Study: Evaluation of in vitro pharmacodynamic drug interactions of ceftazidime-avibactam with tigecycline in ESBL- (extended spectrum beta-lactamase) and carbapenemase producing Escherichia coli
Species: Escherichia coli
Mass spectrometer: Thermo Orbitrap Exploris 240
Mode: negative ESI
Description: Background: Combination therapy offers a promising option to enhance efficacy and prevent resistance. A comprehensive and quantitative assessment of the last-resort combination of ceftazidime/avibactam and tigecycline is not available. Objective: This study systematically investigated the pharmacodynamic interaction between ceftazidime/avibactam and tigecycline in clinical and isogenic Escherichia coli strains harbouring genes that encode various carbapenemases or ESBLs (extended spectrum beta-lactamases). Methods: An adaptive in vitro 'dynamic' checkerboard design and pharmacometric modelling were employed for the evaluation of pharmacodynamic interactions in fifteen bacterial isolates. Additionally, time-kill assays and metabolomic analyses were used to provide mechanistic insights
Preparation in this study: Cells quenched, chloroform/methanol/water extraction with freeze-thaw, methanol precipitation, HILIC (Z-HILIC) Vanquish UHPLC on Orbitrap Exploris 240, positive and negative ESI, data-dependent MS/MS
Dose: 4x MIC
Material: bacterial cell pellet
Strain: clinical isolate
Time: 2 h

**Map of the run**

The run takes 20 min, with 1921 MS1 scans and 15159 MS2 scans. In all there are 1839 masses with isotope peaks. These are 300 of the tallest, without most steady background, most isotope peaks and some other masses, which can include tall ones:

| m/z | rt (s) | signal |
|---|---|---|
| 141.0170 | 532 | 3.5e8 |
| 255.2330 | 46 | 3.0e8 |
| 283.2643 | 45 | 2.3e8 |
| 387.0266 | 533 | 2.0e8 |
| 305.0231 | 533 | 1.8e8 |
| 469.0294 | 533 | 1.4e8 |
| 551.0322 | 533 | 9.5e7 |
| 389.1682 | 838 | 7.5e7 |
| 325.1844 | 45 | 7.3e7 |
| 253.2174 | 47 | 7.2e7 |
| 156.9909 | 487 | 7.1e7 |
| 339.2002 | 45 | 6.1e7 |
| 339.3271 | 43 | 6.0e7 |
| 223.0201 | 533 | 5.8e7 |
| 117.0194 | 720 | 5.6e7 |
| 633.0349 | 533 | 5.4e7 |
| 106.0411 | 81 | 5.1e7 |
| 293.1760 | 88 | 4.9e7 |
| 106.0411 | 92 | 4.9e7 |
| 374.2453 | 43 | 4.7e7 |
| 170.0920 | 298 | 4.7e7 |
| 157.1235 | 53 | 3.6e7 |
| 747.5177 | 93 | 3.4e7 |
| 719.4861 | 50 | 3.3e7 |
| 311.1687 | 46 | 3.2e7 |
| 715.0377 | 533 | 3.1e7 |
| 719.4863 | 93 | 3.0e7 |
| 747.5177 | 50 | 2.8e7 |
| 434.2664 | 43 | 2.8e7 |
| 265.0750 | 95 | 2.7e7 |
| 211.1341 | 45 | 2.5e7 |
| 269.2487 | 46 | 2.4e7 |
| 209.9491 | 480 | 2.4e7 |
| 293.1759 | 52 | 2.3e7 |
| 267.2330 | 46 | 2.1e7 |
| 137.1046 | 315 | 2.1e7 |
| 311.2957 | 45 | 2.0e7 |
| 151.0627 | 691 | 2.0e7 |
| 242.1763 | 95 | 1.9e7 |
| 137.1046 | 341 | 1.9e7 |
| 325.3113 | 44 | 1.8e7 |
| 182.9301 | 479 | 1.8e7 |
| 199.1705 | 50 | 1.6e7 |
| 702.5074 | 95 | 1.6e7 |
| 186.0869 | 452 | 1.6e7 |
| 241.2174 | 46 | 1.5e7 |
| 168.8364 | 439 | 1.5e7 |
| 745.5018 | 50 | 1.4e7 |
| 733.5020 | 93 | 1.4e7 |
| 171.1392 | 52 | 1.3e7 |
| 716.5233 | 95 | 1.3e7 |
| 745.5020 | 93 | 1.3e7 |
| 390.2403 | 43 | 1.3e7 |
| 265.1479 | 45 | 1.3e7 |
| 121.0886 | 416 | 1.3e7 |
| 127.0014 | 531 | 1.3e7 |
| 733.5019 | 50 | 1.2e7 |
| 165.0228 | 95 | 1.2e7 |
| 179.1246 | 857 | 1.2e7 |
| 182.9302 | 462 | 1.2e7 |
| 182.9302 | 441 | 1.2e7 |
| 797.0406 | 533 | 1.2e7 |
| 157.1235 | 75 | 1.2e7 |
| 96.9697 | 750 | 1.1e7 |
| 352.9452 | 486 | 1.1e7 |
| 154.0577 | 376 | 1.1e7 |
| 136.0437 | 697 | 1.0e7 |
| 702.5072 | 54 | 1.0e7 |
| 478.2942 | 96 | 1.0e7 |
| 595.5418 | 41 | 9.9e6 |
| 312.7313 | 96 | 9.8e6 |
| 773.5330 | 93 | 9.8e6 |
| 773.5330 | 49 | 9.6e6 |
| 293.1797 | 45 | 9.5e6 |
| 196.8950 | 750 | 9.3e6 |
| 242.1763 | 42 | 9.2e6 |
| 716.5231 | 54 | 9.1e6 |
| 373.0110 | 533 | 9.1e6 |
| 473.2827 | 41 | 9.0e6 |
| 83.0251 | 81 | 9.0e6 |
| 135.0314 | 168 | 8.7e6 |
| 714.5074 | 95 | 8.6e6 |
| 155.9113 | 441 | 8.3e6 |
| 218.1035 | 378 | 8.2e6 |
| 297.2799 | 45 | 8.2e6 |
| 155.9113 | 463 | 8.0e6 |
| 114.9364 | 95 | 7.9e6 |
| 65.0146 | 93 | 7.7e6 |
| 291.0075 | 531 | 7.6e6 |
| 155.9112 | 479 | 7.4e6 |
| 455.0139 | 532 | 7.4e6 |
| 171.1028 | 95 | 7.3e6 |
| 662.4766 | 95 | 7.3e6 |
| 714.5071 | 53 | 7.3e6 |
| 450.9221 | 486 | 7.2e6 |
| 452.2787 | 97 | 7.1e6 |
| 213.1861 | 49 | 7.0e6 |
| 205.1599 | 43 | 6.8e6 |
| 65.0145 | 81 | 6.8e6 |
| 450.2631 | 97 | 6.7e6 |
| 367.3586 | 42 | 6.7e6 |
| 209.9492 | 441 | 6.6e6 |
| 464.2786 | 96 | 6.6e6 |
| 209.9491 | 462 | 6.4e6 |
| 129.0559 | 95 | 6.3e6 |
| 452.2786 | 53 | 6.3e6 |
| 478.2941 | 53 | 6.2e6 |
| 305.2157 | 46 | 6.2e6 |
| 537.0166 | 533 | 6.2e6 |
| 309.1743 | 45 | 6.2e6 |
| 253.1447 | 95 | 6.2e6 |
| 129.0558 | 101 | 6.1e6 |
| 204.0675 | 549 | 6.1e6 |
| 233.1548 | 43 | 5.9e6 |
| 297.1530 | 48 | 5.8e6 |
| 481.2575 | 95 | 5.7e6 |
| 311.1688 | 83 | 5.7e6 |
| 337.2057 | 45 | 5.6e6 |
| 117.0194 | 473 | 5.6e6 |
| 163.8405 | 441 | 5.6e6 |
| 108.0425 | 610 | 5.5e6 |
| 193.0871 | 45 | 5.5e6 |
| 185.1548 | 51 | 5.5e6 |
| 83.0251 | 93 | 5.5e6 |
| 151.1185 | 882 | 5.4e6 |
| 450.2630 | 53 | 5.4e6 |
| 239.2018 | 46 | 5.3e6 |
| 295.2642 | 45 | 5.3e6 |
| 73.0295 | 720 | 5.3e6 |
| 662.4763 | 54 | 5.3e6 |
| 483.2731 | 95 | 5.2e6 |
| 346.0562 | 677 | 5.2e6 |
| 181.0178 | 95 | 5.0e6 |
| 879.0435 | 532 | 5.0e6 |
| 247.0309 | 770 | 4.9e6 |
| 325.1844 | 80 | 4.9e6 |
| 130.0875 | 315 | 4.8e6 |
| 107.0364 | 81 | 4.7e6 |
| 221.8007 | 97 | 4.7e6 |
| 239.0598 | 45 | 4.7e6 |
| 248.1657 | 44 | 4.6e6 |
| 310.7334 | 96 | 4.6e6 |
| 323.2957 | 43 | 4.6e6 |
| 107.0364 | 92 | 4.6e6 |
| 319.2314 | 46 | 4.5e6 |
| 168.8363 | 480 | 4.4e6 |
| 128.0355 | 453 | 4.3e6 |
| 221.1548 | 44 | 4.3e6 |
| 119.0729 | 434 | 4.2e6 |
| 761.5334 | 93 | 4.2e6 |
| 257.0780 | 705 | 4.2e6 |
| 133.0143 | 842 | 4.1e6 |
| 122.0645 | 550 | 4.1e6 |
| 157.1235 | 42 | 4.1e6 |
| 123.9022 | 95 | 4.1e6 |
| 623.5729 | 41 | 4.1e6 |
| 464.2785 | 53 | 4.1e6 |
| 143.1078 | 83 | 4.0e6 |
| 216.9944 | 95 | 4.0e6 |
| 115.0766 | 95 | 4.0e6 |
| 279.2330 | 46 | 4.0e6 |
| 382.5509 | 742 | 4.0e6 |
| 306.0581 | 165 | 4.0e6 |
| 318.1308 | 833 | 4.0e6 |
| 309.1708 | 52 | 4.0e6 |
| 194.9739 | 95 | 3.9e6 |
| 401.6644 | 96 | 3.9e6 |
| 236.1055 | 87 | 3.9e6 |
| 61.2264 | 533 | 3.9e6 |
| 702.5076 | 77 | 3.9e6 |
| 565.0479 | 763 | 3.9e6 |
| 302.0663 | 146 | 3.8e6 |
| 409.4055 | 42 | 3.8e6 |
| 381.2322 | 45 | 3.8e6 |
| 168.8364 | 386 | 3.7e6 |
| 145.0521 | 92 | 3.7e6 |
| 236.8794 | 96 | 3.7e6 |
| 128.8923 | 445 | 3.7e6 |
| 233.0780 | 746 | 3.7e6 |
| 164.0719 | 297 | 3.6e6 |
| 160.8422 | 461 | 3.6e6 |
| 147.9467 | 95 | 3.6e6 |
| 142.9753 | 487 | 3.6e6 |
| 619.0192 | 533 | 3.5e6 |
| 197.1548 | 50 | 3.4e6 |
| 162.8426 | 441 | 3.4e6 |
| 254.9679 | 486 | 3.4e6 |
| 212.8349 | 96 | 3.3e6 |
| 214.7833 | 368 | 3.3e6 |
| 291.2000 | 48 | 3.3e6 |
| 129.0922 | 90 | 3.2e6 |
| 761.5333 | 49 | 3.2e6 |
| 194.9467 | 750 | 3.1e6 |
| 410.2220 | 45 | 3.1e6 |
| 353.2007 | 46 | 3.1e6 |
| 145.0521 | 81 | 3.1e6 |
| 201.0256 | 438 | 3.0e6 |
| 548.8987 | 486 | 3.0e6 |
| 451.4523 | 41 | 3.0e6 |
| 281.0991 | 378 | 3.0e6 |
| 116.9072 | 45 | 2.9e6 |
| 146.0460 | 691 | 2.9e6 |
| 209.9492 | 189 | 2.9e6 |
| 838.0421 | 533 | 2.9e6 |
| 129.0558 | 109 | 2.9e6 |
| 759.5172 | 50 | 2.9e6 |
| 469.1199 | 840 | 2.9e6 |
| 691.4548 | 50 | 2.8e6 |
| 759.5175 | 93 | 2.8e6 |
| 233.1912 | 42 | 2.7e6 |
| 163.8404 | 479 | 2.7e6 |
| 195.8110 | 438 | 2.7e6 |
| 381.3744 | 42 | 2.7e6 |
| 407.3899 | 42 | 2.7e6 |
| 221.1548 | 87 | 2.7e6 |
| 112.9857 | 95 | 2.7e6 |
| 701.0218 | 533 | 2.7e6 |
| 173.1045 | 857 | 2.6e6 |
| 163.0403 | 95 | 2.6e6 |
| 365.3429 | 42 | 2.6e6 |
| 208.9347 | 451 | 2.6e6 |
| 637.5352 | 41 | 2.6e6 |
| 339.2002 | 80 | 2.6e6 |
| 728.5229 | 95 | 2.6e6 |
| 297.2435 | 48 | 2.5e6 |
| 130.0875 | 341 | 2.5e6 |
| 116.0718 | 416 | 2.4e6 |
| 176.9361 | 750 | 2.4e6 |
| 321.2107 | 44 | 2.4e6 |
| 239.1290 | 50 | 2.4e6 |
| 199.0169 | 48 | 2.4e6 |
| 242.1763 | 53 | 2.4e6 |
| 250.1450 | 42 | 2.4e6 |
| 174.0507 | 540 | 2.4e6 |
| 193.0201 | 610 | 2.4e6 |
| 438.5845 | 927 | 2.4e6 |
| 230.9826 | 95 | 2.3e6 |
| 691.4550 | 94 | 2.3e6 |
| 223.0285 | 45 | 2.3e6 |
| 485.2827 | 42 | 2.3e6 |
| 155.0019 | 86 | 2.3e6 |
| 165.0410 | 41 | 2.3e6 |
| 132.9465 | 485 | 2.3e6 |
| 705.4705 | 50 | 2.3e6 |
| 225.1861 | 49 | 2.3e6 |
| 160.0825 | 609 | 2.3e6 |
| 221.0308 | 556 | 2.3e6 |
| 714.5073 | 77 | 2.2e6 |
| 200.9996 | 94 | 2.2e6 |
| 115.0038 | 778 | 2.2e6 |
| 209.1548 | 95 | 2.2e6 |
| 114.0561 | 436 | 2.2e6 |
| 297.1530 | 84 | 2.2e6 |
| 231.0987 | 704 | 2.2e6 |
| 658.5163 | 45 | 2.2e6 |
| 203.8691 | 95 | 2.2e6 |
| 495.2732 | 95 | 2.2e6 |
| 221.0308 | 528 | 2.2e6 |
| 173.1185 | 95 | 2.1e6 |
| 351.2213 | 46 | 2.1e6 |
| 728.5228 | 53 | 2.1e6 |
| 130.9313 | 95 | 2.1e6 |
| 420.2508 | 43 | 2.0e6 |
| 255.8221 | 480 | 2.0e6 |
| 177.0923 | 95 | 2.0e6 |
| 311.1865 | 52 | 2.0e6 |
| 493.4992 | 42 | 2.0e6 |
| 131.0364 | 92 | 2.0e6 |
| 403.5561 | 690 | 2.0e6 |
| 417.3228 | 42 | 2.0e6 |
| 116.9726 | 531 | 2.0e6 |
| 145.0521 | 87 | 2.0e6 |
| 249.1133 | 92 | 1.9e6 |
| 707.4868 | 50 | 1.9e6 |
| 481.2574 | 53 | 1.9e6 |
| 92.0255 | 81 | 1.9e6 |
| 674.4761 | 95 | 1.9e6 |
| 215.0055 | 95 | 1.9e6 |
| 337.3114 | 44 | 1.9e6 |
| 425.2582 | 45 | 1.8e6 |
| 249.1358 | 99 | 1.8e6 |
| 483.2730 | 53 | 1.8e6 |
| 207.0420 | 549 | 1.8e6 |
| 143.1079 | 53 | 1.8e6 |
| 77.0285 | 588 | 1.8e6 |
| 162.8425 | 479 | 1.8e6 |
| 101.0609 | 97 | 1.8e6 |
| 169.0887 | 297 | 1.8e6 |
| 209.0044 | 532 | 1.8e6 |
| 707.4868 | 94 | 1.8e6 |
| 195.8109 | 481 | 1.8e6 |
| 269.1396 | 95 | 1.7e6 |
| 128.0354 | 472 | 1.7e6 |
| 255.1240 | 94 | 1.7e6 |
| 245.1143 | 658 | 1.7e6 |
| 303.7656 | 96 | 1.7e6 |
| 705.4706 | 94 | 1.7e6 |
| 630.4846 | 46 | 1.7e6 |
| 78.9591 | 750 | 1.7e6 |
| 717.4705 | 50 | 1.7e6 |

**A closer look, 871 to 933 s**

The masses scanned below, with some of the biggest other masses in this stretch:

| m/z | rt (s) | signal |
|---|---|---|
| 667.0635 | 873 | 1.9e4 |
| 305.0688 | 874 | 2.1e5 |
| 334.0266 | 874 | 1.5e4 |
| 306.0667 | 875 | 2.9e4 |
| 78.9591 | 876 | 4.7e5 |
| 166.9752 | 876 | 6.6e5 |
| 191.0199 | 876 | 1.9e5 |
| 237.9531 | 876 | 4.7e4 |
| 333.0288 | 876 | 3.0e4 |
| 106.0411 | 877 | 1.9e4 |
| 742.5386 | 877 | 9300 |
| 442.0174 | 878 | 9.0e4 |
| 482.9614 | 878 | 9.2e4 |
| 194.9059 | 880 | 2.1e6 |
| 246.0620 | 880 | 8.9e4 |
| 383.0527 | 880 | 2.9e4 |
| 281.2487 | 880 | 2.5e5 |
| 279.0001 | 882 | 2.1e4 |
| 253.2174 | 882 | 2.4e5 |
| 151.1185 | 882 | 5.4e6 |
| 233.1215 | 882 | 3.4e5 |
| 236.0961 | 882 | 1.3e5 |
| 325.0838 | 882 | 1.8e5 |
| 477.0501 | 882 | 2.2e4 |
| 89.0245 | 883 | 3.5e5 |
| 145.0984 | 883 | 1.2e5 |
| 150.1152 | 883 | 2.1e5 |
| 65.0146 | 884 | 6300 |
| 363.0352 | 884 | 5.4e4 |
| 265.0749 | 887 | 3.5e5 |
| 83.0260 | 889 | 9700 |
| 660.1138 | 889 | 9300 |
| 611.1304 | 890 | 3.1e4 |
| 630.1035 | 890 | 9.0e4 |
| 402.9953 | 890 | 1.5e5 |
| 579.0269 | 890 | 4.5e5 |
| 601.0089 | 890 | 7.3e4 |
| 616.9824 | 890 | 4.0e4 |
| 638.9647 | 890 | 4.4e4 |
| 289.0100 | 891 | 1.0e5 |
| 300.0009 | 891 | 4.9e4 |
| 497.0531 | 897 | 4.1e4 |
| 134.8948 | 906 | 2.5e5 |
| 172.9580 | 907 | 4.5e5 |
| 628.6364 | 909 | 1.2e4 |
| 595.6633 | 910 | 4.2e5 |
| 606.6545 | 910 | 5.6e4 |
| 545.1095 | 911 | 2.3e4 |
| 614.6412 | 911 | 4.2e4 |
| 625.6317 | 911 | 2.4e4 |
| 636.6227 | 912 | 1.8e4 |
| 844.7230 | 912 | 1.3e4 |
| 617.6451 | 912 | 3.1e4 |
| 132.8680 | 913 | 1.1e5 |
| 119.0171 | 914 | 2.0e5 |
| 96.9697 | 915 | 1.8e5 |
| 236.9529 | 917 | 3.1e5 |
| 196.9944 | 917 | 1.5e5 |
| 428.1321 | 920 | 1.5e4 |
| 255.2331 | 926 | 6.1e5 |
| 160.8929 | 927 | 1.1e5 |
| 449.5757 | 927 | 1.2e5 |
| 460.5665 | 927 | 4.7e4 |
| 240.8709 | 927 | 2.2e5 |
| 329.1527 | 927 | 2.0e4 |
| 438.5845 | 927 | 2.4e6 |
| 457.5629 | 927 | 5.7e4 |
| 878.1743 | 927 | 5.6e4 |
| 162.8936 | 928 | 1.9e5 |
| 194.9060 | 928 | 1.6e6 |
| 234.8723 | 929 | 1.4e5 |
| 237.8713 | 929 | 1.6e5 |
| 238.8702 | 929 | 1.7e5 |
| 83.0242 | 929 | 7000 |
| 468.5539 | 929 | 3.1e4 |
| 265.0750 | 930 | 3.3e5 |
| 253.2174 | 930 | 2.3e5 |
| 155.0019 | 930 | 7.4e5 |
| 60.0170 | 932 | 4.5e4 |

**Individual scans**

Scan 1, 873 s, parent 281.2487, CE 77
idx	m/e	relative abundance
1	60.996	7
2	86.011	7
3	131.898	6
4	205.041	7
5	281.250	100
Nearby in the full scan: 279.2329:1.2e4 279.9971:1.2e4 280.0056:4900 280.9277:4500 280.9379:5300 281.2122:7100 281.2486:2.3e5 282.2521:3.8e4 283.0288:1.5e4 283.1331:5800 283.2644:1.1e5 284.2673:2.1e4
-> The ion is C18H33O2-.

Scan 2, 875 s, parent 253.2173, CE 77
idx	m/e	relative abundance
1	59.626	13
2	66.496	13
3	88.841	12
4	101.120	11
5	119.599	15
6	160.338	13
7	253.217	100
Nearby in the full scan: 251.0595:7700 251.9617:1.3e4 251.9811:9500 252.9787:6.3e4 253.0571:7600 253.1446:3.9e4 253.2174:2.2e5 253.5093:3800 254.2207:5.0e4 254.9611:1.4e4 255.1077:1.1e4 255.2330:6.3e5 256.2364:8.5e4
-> Tentative composition C16H29O2-. A better scan would help confirm this.

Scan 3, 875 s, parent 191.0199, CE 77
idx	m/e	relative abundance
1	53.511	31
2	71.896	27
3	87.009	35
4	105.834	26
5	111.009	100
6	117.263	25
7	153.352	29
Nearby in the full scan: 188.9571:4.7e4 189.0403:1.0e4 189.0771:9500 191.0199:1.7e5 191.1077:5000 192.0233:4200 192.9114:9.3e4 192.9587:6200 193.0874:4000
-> [M-H]- of C6H8O7; a weak lead is Citric acid, O=C(O)CC(O)(CC(=O)O)C(=O)O or something close to it. Some main peaks are unassigned, so the spectrum may be mixed.

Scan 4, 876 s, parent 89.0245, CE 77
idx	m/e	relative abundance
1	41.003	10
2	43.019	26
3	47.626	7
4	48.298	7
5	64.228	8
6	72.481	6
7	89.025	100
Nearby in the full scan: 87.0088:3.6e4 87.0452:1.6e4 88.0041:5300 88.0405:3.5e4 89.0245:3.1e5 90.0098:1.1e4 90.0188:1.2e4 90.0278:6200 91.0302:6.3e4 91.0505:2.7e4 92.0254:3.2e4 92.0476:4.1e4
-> The ion is C3H5O3-. Confidence 1.00.
Peaks: 41.003 C2HO-; 43.019 C2H3O-; 89.025 C3H5O3- precursor

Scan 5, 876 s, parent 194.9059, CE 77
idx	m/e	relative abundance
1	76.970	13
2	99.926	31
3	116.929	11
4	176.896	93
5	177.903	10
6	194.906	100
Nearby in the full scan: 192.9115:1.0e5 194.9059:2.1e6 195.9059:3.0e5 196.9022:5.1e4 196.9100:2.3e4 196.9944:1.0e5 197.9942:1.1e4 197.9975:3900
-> Likely inorganic or metal-containing ion. Confidence 0.80.

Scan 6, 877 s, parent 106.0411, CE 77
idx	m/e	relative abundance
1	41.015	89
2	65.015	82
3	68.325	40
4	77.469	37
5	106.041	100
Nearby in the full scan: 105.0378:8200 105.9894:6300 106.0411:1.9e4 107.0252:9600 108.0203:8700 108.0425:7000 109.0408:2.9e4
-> Ion C5H4N3-, likely [M-H]- of C5H5N3; structure open. Confidence 0.88.
Candidates for C5H5N3 [M-H]-, with the chance of each: 10% 5-ethynyl-1H-imidazol-2-amine, C#Cc1cnc(N)[nH]1; 4% CC(CC#N)=NC#N (in silico); 86% none of these
Peaks: 65.015 C3HN2-; 106.041 C5H4N3- precursor

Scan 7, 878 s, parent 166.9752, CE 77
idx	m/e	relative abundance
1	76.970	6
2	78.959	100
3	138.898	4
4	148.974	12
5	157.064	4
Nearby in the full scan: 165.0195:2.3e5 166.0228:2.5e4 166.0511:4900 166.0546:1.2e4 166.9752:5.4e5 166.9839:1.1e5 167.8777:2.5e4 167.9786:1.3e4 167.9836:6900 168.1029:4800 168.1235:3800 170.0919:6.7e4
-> Ion C3H4O6P-, likely [M-H]- of C3H5O6P; structure open. Confidence 0.89.
Candidates for C3H5O6P [M-H]-, with the chance of each: 21% Phosphoenolpyruvate, C=C(OP(=O)(O)O)C(=O)O; 5% phosphono prop-2-eneperoxoate, C=CC(=O)OOP(=O)(O)O; 5% phosphono 2-oxopropanoate, CC(=O)C(=O)OP(=O)(O)O; 69% none of these
Peaks: 78.959 O3P-

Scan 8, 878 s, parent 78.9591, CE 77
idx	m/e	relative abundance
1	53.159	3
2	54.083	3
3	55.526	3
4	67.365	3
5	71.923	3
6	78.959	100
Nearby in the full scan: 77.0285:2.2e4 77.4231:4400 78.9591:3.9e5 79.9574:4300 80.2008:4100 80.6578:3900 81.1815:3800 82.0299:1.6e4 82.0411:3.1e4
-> Comes out with scan 7, whose fragments include this mass, so it may be a piece formed before the scan. Without that clue: Tentative composition CClO2-. This ion alone may not settle the call.

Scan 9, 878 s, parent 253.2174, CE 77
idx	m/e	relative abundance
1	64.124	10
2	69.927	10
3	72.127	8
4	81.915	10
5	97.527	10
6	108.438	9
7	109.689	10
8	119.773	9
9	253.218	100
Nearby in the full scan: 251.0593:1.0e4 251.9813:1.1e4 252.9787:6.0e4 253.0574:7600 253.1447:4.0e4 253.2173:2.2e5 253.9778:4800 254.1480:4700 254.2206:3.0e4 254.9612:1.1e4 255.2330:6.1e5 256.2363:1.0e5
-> Tentative composition C16H29O2-. A better scan would help confirm this.

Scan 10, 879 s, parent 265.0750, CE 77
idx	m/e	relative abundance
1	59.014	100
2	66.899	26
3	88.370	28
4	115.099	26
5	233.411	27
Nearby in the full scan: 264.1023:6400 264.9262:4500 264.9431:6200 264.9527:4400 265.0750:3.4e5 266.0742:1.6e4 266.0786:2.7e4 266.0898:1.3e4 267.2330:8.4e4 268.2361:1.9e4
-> Tentative composition C10H17O6S-. A better scan would help confirm this. Some main peaks are unassigned, so the spectrum may be mixed.

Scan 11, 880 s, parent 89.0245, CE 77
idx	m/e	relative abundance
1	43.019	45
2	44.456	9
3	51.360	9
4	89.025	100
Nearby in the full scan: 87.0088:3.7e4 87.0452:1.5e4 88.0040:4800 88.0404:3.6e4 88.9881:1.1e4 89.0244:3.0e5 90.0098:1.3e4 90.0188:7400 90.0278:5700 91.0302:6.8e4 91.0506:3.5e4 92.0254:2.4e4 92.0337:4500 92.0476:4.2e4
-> The ion is C3H5O3-. A better scan would help confirm this. Confidence 0.98.
Peaks: 43.019 C2H3O-; 89.025 C3H5O3- precursor

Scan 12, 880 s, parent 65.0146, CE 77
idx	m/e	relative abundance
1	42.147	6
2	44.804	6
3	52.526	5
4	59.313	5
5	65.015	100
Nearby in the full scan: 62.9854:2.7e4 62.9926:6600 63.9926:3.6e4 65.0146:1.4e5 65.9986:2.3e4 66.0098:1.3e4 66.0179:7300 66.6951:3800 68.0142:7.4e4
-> Tentative composition C3HN2-. A better scan would help confirm this.

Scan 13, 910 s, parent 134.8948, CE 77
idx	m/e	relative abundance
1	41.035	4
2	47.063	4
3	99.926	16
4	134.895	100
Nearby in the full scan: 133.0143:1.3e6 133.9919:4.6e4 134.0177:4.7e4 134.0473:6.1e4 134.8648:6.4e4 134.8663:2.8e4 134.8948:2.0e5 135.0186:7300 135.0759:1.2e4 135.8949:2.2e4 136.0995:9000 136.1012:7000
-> Likely inorganic or metal-containing ion. A better scan would help confirm this. Confidence 0.78.

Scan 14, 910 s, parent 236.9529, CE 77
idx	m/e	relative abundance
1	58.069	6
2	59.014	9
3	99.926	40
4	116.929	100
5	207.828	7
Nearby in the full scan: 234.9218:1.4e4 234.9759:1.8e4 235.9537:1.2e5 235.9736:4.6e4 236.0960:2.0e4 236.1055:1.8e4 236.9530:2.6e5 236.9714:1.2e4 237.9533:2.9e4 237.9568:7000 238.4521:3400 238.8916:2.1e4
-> Likely inorganic or metal-containing ion. A better scan would help confirm this. Confidence 0.78.

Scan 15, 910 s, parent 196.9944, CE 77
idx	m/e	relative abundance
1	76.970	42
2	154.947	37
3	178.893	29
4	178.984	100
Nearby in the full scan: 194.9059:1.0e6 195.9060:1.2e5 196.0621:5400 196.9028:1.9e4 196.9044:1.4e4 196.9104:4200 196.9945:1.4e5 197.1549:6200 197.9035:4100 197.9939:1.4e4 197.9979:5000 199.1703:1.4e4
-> Likely inorganic or metal-containing ion. Confidence 0.80.

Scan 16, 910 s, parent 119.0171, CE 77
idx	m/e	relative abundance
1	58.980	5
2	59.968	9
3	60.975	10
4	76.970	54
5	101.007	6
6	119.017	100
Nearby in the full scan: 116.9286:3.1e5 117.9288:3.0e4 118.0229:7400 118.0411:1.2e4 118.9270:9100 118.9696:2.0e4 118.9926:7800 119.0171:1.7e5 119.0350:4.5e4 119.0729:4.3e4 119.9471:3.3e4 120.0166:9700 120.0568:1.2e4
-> Tentative composition C4H7O2S-. Confidence 0.51. Class: Sulfonyls.
Peaks: 60.975 CHOS-; 76.970 CHO2S-; 101.007 C4H5OS-; 119.017 C4H7O2S- precursor

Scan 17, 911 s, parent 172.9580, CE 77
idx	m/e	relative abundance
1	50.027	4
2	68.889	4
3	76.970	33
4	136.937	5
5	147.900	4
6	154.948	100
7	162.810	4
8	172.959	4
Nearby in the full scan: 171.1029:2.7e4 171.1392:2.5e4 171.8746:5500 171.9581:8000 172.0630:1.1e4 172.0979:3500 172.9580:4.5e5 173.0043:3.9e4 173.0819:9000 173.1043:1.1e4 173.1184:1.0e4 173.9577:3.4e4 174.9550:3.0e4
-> Tentative composition C2H5O5S2-. A better scan would help confirm this. Confidence 0.86.
Peaks: 76.970 CHO2S-; 136.937 C2HO3S2-; 154.948 C2H3O4S2-; 172.959 C2H5O5S2- precursor

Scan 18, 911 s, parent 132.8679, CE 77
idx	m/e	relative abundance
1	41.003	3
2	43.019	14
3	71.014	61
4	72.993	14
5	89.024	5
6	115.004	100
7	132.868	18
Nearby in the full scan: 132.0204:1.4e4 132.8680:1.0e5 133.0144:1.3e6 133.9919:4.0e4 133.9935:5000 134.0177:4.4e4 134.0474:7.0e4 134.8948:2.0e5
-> No annotation. The spectrum may be mixed.

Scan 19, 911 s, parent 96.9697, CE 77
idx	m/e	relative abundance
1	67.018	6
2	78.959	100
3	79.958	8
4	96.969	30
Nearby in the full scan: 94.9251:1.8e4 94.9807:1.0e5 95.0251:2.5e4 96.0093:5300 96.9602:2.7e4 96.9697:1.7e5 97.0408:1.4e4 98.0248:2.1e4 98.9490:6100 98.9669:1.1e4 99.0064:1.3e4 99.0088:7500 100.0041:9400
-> Tentative composition CH2ClO3-. A better scan would help confirm this. Confidence 0.87.
Candidates for CH3ClO3 [M-H]-, with the chance of each: 21% chloromethanetriol, OC(O)(O)Cl; 79% none of these
Peaks: 78.959 CClO2-; 96.969 CH2ClO3- precursor

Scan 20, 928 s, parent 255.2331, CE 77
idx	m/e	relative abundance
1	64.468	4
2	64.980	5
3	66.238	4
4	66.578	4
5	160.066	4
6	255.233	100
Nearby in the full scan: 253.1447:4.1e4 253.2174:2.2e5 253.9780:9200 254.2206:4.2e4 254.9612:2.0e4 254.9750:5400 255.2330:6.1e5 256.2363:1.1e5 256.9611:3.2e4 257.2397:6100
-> The ion is C16H31O2-. A better scan would help confirm this.

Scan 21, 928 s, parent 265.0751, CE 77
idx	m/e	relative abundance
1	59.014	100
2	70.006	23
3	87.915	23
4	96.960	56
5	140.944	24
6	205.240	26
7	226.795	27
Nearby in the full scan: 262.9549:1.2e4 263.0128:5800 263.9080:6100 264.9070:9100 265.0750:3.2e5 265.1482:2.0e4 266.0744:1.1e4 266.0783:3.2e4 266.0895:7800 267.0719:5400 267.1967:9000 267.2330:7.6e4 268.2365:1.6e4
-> Tentative composition C10H17O6S-. Confidence 0.51.
Peaks: 59.014 C2H3O2-; 96.960 HO4S-

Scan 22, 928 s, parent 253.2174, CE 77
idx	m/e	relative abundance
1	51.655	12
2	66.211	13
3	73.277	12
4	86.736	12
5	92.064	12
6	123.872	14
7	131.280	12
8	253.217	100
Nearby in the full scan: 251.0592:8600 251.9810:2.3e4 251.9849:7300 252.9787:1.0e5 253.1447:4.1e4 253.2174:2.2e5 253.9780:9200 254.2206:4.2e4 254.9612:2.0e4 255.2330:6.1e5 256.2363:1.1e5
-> The ion is C16H29O2-. A better scan would help confirm this.

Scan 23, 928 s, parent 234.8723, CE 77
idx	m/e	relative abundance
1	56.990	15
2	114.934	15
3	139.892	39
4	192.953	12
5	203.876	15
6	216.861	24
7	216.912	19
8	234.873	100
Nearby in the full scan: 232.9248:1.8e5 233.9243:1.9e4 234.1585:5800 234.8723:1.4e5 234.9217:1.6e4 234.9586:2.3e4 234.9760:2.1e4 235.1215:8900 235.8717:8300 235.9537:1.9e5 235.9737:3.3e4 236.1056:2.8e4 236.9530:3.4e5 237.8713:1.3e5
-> Likely inorganic or metal-containing ion. Confidence 0.80.

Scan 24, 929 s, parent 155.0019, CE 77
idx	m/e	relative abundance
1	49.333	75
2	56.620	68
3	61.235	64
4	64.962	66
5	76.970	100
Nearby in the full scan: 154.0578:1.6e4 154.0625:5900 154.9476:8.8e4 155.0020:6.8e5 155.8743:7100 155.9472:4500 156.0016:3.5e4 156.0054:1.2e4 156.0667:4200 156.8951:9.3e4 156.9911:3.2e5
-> The ion is C3H7O5S-. A better scan would help confirm this.

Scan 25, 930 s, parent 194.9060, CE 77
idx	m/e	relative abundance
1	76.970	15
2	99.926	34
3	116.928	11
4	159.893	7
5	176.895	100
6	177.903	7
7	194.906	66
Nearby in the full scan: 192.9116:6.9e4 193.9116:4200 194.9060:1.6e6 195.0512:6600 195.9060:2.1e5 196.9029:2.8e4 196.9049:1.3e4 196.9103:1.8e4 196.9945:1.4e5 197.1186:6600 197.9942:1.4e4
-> Likely inorganic or metal-containing ion. Confidence 0.80.

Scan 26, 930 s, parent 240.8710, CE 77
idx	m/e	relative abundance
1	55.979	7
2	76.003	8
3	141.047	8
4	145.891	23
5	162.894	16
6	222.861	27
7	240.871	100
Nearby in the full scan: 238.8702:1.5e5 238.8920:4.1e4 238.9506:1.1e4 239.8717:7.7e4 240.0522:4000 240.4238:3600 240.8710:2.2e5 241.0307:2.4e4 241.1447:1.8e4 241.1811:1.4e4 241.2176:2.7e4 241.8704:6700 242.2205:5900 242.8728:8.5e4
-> Likely inorganic or metal-containing ion. A better scan would help confirm this. Confidence 0.78.

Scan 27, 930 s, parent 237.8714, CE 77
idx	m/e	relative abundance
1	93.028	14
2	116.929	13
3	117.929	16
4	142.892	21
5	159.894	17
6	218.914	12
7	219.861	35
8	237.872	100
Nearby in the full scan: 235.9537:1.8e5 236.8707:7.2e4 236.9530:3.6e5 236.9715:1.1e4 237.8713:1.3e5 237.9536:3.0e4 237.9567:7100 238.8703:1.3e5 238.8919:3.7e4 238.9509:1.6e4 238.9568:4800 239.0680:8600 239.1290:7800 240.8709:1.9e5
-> Likely inorganic or metal-containing ion. Confidence 0.80.

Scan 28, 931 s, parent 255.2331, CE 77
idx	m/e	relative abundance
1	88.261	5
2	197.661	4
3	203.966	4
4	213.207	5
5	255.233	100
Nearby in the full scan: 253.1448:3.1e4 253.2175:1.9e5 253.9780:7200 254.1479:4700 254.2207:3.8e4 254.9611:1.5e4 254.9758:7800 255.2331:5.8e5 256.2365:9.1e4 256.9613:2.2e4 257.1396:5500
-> Tentative composition C16H31O2-. A better scan would help confirm this.

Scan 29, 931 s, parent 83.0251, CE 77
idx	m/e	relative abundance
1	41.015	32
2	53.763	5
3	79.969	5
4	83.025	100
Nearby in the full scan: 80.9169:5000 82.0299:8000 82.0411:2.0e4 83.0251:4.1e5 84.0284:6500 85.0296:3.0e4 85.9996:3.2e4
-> Ion C3H3N2O-, likely [M-H]- of C3H4N2O; structure open. A better scan would help confirm this. Confidence 0.91.
Candidates for C3H4N2O [M-H]-, with the chance of each: 41% N-cyanoacetamide, CC(=O)NC#N; 59% none of these

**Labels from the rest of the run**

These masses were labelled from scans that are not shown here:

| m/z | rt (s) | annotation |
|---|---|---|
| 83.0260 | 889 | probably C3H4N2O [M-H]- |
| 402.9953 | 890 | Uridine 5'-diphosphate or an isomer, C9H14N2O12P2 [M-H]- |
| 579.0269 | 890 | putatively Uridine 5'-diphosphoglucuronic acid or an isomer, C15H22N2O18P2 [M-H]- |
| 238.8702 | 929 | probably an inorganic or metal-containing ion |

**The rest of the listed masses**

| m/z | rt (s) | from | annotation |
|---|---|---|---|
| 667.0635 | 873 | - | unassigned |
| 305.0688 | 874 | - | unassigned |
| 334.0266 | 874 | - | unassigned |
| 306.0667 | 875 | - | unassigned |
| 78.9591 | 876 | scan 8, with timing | CClO2-, probably an in-source fragment of the molecule that gives 166.9752 (C3H5O6P) |
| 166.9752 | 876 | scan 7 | probably C3H5O6P [M-H]- |
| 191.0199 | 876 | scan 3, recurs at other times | tentatively Citric acid or an isomer, C6H8O7 [M-H]- (the spectrum may be mixed) (perhaps background, or a peak's tail) |
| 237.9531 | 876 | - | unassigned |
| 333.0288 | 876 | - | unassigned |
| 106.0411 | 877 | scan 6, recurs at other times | probably C5H5N3 [M-H]- (perhaps background, or a peak's tail) |
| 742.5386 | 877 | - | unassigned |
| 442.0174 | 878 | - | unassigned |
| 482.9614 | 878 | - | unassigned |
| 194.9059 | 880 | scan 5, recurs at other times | probably an inorganic or metal-containing ion (perhaps background, or a peak's tail) |
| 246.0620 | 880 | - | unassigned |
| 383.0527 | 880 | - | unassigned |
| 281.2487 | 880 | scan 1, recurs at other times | probably C18H33O2- (perhaps background, or a peak's tail) |
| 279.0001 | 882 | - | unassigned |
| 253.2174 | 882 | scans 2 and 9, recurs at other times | tentatively C16H29O2- (perhaps background, or a peak's tail) |
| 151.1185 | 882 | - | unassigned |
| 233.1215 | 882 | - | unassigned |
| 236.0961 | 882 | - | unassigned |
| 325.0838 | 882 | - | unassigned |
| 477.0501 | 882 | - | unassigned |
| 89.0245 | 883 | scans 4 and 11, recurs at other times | C3H5O3- (perhaps background, or a peak's tail) |
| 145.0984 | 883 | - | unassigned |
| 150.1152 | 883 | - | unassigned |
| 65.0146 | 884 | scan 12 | tentatively C3HN2- |
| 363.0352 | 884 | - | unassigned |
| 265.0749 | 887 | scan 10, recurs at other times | tentatively C10H17O6S- (the spectrum may be mixed) (perhaps background, or a peak's tail) |
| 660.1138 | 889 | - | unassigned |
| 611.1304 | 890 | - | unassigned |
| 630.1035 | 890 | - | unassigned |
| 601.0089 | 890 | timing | probably [M+Na-2H]- of the molecule that gives 579.0269 (putatively Uridine 5'-diphosphoglucuronic acid or an isomer) |
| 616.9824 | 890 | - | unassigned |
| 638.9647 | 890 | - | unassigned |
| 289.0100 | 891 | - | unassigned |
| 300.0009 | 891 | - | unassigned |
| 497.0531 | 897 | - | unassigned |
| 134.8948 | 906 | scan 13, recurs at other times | probably an inorganic or metal-containing ion (perhaps background, or a peak's tail) |
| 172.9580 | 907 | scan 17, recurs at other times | tentatively C2H5O5S2- (perhaps background, or a peak's tail) |
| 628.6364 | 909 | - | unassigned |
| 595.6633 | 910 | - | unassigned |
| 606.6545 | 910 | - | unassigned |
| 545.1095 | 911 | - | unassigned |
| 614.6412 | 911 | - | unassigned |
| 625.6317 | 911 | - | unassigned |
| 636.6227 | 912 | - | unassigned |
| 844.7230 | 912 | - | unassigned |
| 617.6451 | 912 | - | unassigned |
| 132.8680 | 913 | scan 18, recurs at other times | unassigned (perhaps background, or a peak's tail) |
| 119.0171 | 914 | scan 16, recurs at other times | tentatively C4H7O2S- (perhaps background, or a peak's tail) |
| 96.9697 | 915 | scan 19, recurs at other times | tentatively CH2ClO3- (perhaps background, or a peak's tail) |
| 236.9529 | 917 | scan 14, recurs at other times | probably an inorganic or metal-containing ion (perhaps background, or a peak's tail) |
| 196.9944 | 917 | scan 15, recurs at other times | probably an inorganic or metal-containing ion (perhaps background, or a peak's tail) |
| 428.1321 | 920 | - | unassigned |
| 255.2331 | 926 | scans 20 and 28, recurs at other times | probably C16H31O2- (perhaps background, or a peak's tail) |
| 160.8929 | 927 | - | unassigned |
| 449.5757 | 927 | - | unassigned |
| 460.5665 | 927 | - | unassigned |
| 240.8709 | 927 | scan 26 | probably an inorganic or metal-containing ion |
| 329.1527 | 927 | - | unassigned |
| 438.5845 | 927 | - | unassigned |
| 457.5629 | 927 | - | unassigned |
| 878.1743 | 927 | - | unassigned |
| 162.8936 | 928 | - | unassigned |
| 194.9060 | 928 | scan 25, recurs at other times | probably an inorganic or metal-containing ion (perhaps background, or a peak's tail) |
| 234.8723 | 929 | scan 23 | probably an inorganic or metal-containing ion |
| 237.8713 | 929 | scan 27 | probably an inorganic or metal-containing ion |
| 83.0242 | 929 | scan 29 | probably C3H4N2O [M-H]- |
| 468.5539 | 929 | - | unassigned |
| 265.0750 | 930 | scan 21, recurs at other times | tentatively C10H17O6S- (perhaps background, or a peak's tail) |
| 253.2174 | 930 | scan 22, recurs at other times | probably C16H29O2- (perhaps background, or a peak's tail) |
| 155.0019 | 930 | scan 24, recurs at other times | probably C3H7O5S- (perhaps background, or a peak's tail) |
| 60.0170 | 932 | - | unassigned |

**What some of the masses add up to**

- At 876 s, 2 masses probably come from one molecule, C3H5O6P: 166.9752 [M-H]- and 78.9591 fragment.
- At 890 s, 2 masses probably come from one molecule, putatively Uridine 5'-diphosphoglucuronic acid or an isomer (C15H22N2O18P2): 579.0269 [M-H]- and 601.0089 [M+Na-2H]-.